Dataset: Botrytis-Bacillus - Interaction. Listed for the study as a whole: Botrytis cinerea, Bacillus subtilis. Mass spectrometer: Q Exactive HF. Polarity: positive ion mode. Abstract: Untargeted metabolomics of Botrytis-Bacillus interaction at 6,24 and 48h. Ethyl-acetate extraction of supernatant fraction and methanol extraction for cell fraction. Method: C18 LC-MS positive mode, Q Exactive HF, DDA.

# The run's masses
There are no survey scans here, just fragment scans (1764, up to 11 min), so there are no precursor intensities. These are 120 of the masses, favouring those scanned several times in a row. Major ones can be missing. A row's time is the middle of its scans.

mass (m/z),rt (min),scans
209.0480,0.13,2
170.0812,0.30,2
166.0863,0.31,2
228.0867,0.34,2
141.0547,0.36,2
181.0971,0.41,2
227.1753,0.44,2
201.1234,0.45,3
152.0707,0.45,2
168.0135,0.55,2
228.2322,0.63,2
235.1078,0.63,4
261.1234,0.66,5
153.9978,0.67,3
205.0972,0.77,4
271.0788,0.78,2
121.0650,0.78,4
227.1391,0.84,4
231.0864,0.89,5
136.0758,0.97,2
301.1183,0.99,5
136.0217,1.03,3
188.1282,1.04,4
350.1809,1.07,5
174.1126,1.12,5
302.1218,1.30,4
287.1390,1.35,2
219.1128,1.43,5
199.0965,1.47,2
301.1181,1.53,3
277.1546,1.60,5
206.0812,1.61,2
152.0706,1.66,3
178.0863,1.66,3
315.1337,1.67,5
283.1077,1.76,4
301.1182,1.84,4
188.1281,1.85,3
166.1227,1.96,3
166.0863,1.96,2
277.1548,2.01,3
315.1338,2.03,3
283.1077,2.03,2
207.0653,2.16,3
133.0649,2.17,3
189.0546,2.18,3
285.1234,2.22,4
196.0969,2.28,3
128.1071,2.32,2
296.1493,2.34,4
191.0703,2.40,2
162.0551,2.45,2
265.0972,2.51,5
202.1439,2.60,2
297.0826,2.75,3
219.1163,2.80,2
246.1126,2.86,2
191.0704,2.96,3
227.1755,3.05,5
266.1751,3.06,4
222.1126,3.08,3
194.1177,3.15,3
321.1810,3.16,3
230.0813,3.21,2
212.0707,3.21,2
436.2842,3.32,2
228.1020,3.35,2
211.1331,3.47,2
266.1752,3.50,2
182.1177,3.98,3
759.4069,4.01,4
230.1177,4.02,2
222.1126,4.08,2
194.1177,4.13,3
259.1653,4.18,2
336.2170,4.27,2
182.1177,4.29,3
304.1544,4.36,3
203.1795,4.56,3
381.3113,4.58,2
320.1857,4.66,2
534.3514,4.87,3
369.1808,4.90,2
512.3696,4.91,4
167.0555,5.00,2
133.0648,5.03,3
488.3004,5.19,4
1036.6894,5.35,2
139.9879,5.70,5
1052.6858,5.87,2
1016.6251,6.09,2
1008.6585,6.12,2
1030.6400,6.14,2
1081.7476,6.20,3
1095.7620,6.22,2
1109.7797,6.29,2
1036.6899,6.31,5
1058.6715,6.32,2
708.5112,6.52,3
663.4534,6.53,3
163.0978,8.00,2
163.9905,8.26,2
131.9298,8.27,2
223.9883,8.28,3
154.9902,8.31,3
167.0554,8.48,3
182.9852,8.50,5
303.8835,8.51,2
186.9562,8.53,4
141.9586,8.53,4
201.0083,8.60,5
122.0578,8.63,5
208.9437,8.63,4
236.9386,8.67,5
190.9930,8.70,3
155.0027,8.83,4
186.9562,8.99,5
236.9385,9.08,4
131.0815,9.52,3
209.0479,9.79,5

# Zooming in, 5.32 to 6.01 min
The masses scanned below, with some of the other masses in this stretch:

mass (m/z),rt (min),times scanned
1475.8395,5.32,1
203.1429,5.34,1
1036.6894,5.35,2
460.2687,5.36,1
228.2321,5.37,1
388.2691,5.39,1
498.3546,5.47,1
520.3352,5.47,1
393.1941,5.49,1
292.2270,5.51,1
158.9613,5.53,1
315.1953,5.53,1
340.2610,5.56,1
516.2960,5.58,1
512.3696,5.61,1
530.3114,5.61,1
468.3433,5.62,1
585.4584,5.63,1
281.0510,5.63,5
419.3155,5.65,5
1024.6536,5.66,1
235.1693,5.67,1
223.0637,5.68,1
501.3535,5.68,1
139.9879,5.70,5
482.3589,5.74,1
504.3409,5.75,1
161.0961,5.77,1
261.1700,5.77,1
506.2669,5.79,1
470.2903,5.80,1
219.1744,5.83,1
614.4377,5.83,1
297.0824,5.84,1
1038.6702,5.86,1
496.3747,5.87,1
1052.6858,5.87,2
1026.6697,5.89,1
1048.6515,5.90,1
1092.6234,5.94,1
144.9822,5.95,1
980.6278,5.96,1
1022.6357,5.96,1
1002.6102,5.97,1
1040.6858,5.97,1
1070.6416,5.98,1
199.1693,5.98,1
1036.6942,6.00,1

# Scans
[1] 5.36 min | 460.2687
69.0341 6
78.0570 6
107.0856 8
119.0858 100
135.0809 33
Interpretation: Composition C26H38NO6+; not identified further. A better scan would help confirm this. Confidence 0.91.
Peak assignments: 69.0341 C4H5O+ | 107.0856 C8H11+ | 119.0858 C9H11+ | 135.0809 C9H11O+

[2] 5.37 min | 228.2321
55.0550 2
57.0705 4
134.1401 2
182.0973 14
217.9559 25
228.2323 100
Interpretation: Ion formula probably C14H30NO+. A better scan would help confirm this.

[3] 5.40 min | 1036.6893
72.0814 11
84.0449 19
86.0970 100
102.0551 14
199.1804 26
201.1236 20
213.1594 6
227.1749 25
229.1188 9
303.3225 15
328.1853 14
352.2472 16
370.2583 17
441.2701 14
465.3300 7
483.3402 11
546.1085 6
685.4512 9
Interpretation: Ion C53H94N7O13+, likely [M+H]+ of C53H93N7O13; structure open. Confidence 0.96. Likely class: Peptidomimetics.
Peak assignments: 72.0814 C4H10N+ | 84.0449 C4H6NO+ | 86.0970 C5H12N+ | 102.0551 C4H8NO2+ | 199.1804 C11H23N2O+ | 201.1236 C9H17N2O3+ | 213.1594 C11H21N2O2+ | 227.1749 C12H23N2O2+ | 229.1188 C10H17N2O4+ | 303.3225 C15H39N6+ | 352.2472 C16H30N7O2+ | 465.3300 C21H45N4O7+ | 483.3402 C21H47N4O8+

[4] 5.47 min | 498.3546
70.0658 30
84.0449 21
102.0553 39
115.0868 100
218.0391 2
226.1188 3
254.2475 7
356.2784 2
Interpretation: Ion formula probably C26H48N3O6+. Confidence 0.82.
Peak assignments: 70.0658 C4H8N+ | 84.0449 C4H6NO+ | 102.0553 C4H8NO2+ | 115.0868 C5H11N2O+ | 254.2475 C16H32NO+

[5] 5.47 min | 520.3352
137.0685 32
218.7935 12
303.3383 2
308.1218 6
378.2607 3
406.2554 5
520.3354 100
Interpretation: Ion C26H47N3NaO6+, likely [M+Na]+ of C26H47N3O6; structure open. Confidence 0.72.
Peak assignments: 137.0685 C5H10N2NaO+ | 308.1218 C12H19N3NaO5+ | 406.2554 C21H37NNaO5+ | 520.3354 precursor

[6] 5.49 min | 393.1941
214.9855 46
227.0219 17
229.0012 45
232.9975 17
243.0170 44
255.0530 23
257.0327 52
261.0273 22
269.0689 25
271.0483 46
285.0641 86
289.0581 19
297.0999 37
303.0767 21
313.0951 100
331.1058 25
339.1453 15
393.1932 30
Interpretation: Likely iron adduct ion: FeC17H37O6+. Confidence 0.64.

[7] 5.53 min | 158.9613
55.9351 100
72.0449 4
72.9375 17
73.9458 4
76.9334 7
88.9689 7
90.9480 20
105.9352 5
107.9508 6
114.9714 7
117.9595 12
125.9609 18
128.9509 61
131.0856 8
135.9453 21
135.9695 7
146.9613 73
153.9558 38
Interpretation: Reads as salt cluster ion. Confidence 0.80.

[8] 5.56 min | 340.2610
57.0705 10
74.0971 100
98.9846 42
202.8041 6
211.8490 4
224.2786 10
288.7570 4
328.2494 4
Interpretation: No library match. Formula: undetermined. Low-mass fragments fit 74.0971 C4H12N+, 57.0705 C4H9+.

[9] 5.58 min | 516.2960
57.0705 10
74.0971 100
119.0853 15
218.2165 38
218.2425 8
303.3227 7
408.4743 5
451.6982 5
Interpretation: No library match. Formula: undetermined. Low-mass fragments fit 119.0853 C9H11+, 74.0971 C4H12N+, 57.0705 C4H9+.

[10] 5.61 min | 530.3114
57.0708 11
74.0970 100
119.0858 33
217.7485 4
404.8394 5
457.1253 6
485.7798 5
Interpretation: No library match. Formula candidates: C30H44NO7+ 0.47. Low-mass fragments fit 119.0858 C9H11+, 74.0970 C4H12N+.

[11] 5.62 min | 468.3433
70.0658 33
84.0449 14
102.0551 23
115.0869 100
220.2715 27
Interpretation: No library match. Formula candidates: C25H46N3O5+ 0.61. If right, neutral C25H45N3O5, [M+H]+. Under C25H46N3O5+: peaks explained: 115.0869 C5H11N2O+, 102.0551 C4H8NO2+, 84.0449 C4H6NO+, 70.0658 C4H8N+.

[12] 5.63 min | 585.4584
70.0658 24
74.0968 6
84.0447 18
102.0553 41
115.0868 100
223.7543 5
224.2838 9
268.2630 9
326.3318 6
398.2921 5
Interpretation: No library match. Formula candidates: C31H61N4O6+ 0.13. Low-mass fragments fit 115.0868 C5H11N2O+, 102.0553 C4H8NO2+, 84.0447 C4H6NO+, 74.0968 C4H12N+, 70.0658 C4H8N+. Often a marker: 84.0447 (glutamate or glutamine fragment), 70.0658 (proline immonium); isomers are possible.

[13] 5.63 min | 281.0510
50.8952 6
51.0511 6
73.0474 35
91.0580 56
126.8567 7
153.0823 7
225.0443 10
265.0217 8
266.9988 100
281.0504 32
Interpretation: Reads as siloxane background ion. Confidence 0.95.

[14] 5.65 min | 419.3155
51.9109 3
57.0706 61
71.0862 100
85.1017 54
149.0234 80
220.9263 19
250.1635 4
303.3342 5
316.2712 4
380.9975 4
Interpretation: Ion C26H43O4+, likely [M+H]+ of C26H42O4; structure open. Confidence 0.96. Likely class: Benzene and substituted derivatives.
Peak assignments: 57.0706 C4H9+ | 71.0862 C5H11+ | 85.1017 C6H13+ | 149.0234 C8H5O3+

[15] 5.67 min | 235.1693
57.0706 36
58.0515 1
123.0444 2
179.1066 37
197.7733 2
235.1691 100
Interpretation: Likely 3,5-Ditert-butyl-4-hydroxybenzaldehyde, CC(C)(C)c1cc(C=O)cc(C(C)(C)C)c1O (C15H22O2, [M+H]+). Confidence 0.88.
Ranked candidates for C15H22O2 [M+H]+: 88% 3,5-Ditert-butyl-4-hydroxybenzaldehyde, CC(C)(C)c1cc(C=O)cc(C(C)(C)C)c1O | 6% 3,5-Di-tert-butylsalicylaldehyde, CC(C)(C)c1cc(C=O)c(O)c(C(C)(C)C)c1 | 6% other
Peak assignments: 57.0706 C4H9+ | 123.0444 C7H7O2+ | 179.1066 C11H15O2+ loss of C4H8 | 235.1691 precursor

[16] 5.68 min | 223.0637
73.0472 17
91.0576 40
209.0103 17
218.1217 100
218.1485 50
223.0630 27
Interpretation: Reads as metal adduct ion. A better scan would help confirm this. Confidence 0.82.

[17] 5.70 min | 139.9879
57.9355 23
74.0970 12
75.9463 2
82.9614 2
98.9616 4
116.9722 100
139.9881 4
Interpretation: Reads as inorganic or metal-containing ion. A better scan would help confirm this. Confidence 0.78.

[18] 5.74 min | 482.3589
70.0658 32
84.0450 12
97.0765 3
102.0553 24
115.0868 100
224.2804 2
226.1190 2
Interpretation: Ion formula probably C26H48N3O5+. Confidence 0.81. Likely class: Carboxylic acids and derivatives.
Peak assignments: 70.0658 C4H8N+ | 84.0450 C4H6NO+ | 102.0553 C4H8NO2+ | 115.0868 C5H11N2O+

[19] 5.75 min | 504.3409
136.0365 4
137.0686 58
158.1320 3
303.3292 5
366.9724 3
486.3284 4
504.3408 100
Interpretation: Ion C26H47N3NaO5+, likely [M+Na]+ of C26H47N3O5; structure open. This ion alone may not settle the call. Confidence 0.76.
Peak assignments: 137.0686 C5H10N2NaO+ | 504.3408 precursor

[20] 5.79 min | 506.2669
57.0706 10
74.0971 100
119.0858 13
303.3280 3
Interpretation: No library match. Formula candidates: C27H41NO6P+ 0.57. If right, neutral C27H40NO6P, [M+H]+. Under C27H41NO6P+: assigned product ions: 119.0858 C9H11+, 74.0971 C4H12N+, 57.0706 C4H9+.

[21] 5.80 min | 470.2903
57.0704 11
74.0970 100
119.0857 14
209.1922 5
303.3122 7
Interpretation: Ion formula probably C28H40NO5+. A better scan would help confirm this. Confidence 0.72.
Peak assignments: 57.0704 C4H9+ | 74.0970 C4H12N+ | 119.0857 C9H11+

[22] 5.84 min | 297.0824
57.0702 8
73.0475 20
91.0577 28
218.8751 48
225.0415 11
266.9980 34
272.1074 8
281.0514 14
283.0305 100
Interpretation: Likely iron adduct ion: FeC10H25O4S+. Confidence 0.68.

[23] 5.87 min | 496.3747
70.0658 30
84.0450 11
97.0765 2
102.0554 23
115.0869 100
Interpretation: Ion formula probably C27H50N3O5+. Confidence 0.62.
Peak assignments: 70.0658 C4H8N+ | 84.0450 C4H6NO+ | 102.0554 C4H8NO2+ | 115.0869 C5H11N2O+

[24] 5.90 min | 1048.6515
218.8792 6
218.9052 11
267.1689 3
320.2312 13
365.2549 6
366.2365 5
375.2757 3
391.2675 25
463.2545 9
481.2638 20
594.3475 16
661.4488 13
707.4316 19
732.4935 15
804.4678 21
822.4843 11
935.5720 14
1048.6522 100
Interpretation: [M+Na]+ of C51H91N7O14; a weak lead is CC(C)CCCCCCCC(O)CC(=O)NC(CCC(=O)O)C(=O)NC(CC(C)C)C(=O)NC(CC(C)C)C(=O)NC(C(=O)NC(CC(=O)O)C(=O)NC(CC(C)C)C(=O)NC(CC(C)C)C(=O)O)C(C)C or something close to it. Confidence 0.54.
Peak assignments: 267.1689 C12H24N2NaO3+ | 1048.6522 precursor

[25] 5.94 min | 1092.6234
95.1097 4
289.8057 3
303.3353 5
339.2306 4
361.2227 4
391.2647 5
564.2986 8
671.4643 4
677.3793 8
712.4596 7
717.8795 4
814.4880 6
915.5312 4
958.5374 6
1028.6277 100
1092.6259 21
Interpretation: Ion C52H91N7NaO14S+, likely [M+Na]+ of C52H91N7O14S; structure open. This ion alone may not settle the call. Confidence 0.74.

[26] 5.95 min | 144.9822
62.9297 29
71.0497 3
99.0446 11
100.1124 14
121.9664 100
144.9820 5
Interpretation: Reads as inorganic or metal-containing ion. Confidence 0.80.

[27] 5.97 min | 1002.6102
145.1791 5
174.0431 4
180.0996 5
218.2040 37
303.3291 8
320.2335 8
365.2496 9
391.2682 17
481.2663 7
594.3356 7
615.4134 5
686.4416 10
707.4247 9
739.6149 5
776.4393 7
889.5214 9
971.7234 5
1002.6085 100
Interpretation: Ion C49H85N7NaO13+, likely [M+Na]+ of C49H85N7O13; structure open. Confidence 0.77.
Ranked candidates for C49H85N7O13 [M+Na]+: 11% CC(C)CCCCCCC1CC(=O)NC(CCC(=O)O)C(=O)NC(CC(C)C)C(=O)NC(CC(C)C)C(=O)NC(C(C)C)C(=O)NC(CC(=O)O)C(=O)NC(CC(C)C)C(=O)NC(C(C)C)C(=O)O1 | 4% CC(C)CCCCCCCCCC1CC(=O)NC(CCC(=O)O)C(=O)NC(CC(C)C)C(=O)NC(CC(C)C)C(=O)NC(=O)NC(CC(=O)O)C(=O)NC(CC(C)C)C(=O)NC(CC(C)C)C(=O)O1 | 85% other
Peak assignments: 174.0431 C9H6N2O2+• | 218.2040 C16H26+• | 320.2335 C18H30N3O2+ | 365.2496 C25H33O2+ | 889.5214 C46H73N4O13+ | 1002.6085 precursor

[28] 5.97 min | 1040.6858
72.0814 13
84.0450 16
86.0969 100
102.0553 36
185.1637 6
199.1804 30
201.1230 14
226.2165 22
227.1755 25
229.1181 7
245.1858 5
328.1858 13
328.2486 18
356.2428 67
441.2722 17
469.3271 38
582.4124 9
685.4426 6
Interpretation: Ion C52H94N7O14+, likely [M+H]+ of C52H93N7O14; structure open. Confidence 0.91. Likely class: Carboxylic acids and derivatives.
Ranked candidates for C52H93N7O14 [M+H]+: 14% CC(C)CCCCCCCCC(O)CC(=O)NC(CCC(=O)O)C(=O)NC(CC(C)C)C(=O)NC(CC(C)C)C(=O)NC(C(=O)NC(CC(=O)O)C(=O)NC(CC(C)C)C(=O)NC(CC(C)C)C(=O)O)C(C)C | 8% Gageostatin A, CCC(C)CCCCCCCC(O)CC(=O)NC(CCC(=O)O)C(=O)NC(CC(C)C)C(=O)NC(CC(C)C)C(=O)NC(C(=O)NC(CC(=O)O)C(=O)NC(CC(C)C)C(=O)NC(CC(C)C)C(=O)O)C(C)C | 7% CCCCCCCCCCCC(O)CC(=O)NC(CCC(=O)O)C(=O)NC(CC(C)C)C(=O)NC(CC(C)C)C(=O)NC(C(=O)NC(CC(=O)O)C(=O)NC(CC(C)C)C(=O)NC(CC(C)C)C(=O)O)C(C)C | 71% other
Peak assignments: 72.0814 C4H10N+ | 84.0450 C4H6NO+ | 86.0969 C5H12N+ | 102.0553 C4H8NO2+ | 199.1804 C11H23N2O+ | 201.1230 C9H17N2O3+ | 226.2165 C14H28NO+ | 227.1755 C12H23N2O2+ | 229.1181 C10H17N2O4+ | 245.1858 C12H25N2O3+ | 328.2486 C18H34NO4+ | 469.3271 C25H45N2O6+

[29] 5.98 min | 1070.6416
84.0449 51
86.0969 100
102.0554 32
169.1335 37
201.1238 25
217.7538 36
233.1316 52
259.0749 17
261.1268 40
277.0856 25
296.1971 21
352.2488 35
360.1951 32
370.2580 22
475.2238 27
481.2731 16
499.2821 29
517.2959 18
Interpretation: Appears at about the same time as scan 25, and the two masses fit one molecule, C52H91N7O14S, as [M+Na]+ there and [M+H]+ here. The ion is then C52H92N7O14S+.
Peak assignments: 84.0449 C4H6NO+ | 86.0969 C5H12N+ | 102.0554 C4H8NO2+ | 169.1335 C9H17N2O+ | 201.1238 C9H17N2O3+ | 233.1316 C10H21N2O2S+ | 296.1971 C15H26N3O3+

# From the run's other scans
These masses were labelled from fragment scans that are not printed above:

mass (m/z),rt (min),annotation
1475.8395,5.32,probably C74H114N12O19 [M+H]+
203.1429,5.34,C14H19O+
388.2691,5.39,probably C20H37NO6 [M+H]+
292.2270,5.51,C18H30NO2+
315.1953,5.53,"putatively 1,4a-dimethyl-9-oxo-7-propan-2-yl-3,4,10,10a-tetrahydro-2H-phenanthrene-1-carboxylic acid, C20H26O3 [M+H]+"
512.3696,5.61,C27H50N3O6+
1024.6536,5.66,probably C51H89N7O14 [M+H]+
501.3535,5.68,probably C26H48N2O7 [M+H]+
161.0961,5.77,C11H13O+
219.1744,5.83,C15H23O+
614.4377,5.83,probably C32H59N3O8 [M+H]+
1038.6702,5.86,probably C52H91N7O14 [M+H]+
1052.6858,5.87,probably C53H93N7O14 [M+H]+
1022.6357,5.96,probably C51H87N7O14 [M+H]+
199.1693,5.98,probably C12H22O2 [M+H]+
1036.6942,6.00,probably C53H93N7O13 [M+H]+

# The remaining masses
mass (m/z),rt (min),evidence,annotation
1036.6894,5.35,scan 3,probably C53H93N7O13 [M+H]+
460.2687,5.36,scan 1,probably C26H38NO6+
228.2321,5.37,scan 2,tentatively C14H30NO+
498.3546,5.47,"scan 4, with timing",probably [M+H]+ of the molecule that gives 520.3352 (C26H47N3O6)
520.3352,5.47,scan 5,probably C26H47N3O6 [M+Na]+
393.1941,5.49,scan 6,probably an iron adduct ion
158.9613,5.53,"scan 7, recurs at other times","probably a salt cluster ion (perhaps background, or a peak's tail)"
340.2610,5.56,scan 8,not assigned
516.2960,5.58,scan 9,not assigned
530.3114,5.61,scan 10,not assigned
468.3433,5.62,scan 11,not assigned
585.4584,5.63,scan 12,not assigned
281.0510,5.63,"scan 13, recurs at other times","probably a siloxane background ion (perhaps background, or a peak's tail)"
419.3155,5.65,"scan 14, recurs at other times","probably C26H42O4 [M+H]+ (perhaps background, or a peak's tail)"
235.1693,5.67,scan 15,"likely 3,5-Ditert-butyl-4-hydroxybenzaldehyde, C15H22O2 [M+H]+, usually a lab contaminant"
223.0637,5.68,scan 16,probably a metal adduct ion
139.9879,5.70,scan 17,probably an inorganic or metal-containing ion
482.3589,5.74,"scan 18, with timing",probably [M+H]+ of the molecule that gives 504.3409 (C26H47N3O5)
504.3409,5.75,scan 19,probably C26H47N3O5 [M+Na]+
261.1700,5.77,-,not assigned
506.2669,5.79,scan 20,not assigned
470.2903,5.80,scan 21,tentatively C28H40NO5+
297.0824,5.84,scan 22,probably an iron adduct ion
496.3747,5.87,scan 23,tentatively C27H50N3O5+
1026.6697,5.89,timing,probably [M+H]+ of the molecule that gives 1048.6515 (C51H91N7O14)
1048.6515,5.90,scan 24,"tentatively CC(C)CCCCCCCC(O)CC(=O)NC(CCC(=O)O)C(=O)NC(CC(C)C)C(=O)NC(CC(C)C)C(=O)NC(C(=O)NC(CC(=O)O)C(=O)NC(CC(C)C)C(=O)NC(CC(C)C)C(=O)O)C(C)C or an isomer, C51H91N7O14 [M+Na]+"
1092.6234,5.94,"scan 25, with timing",probably [M+Na]+ of the molecule that gives 1070.6416 (C52H91N7O14S)
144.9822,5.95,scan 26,probably an inorganic or metal-containing ion
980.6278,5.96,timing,probably [M+H]+ of the molecule that gives 1002.6102 (C49H85N7O13)
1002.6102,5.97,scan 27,probably C49H85N7O13 [M+Na]+
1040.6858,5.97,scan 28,probably C52H93N7O14 [M+H]+
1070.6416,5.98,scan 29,probably C52H91N7O14S [M+H]+

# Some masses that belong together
- At 5.47 min, 2 masses probably come from one molecule, C26H47N3O6: 520.3352 [M+Na]+ and 498.3546 [M+H]+.
- At 5.75 min, 2 masses probably come from one molecule, C26H47N3O5: 504.3409 [M+Na]+ and 482.3589 [M+H]+.
- At 5.90 min, 2 masses probably come from one molecule, tentatively CC(C)CCCCCCCC(O)CC(=O)NC(CCC(=O)O)C(=O)NC(CC(C)C)C(=O)NC(CC(C)C)C(=O)NC(C(=O)NC(CC(=O)O)C(=O)NC(CC(C)C)C(=O)NC(CC(C)C)C(=O)O)C(C)C or an isomer (C51H91N7O14): 1048.6515 [M+Na]+ and 1026.6697 [M+H]+.
- At 5.97 min, 2 masses probably come from one molecule, C49H85N7O13: 1002.6102 [M+Na]+ and 980.6278 [M+H]+.
- At 5.98 min, 2 masses probably come from one molecule, C52H91N7O14S: 1070.6416 [M+H]+ and 1092.6234 [M+Na]+.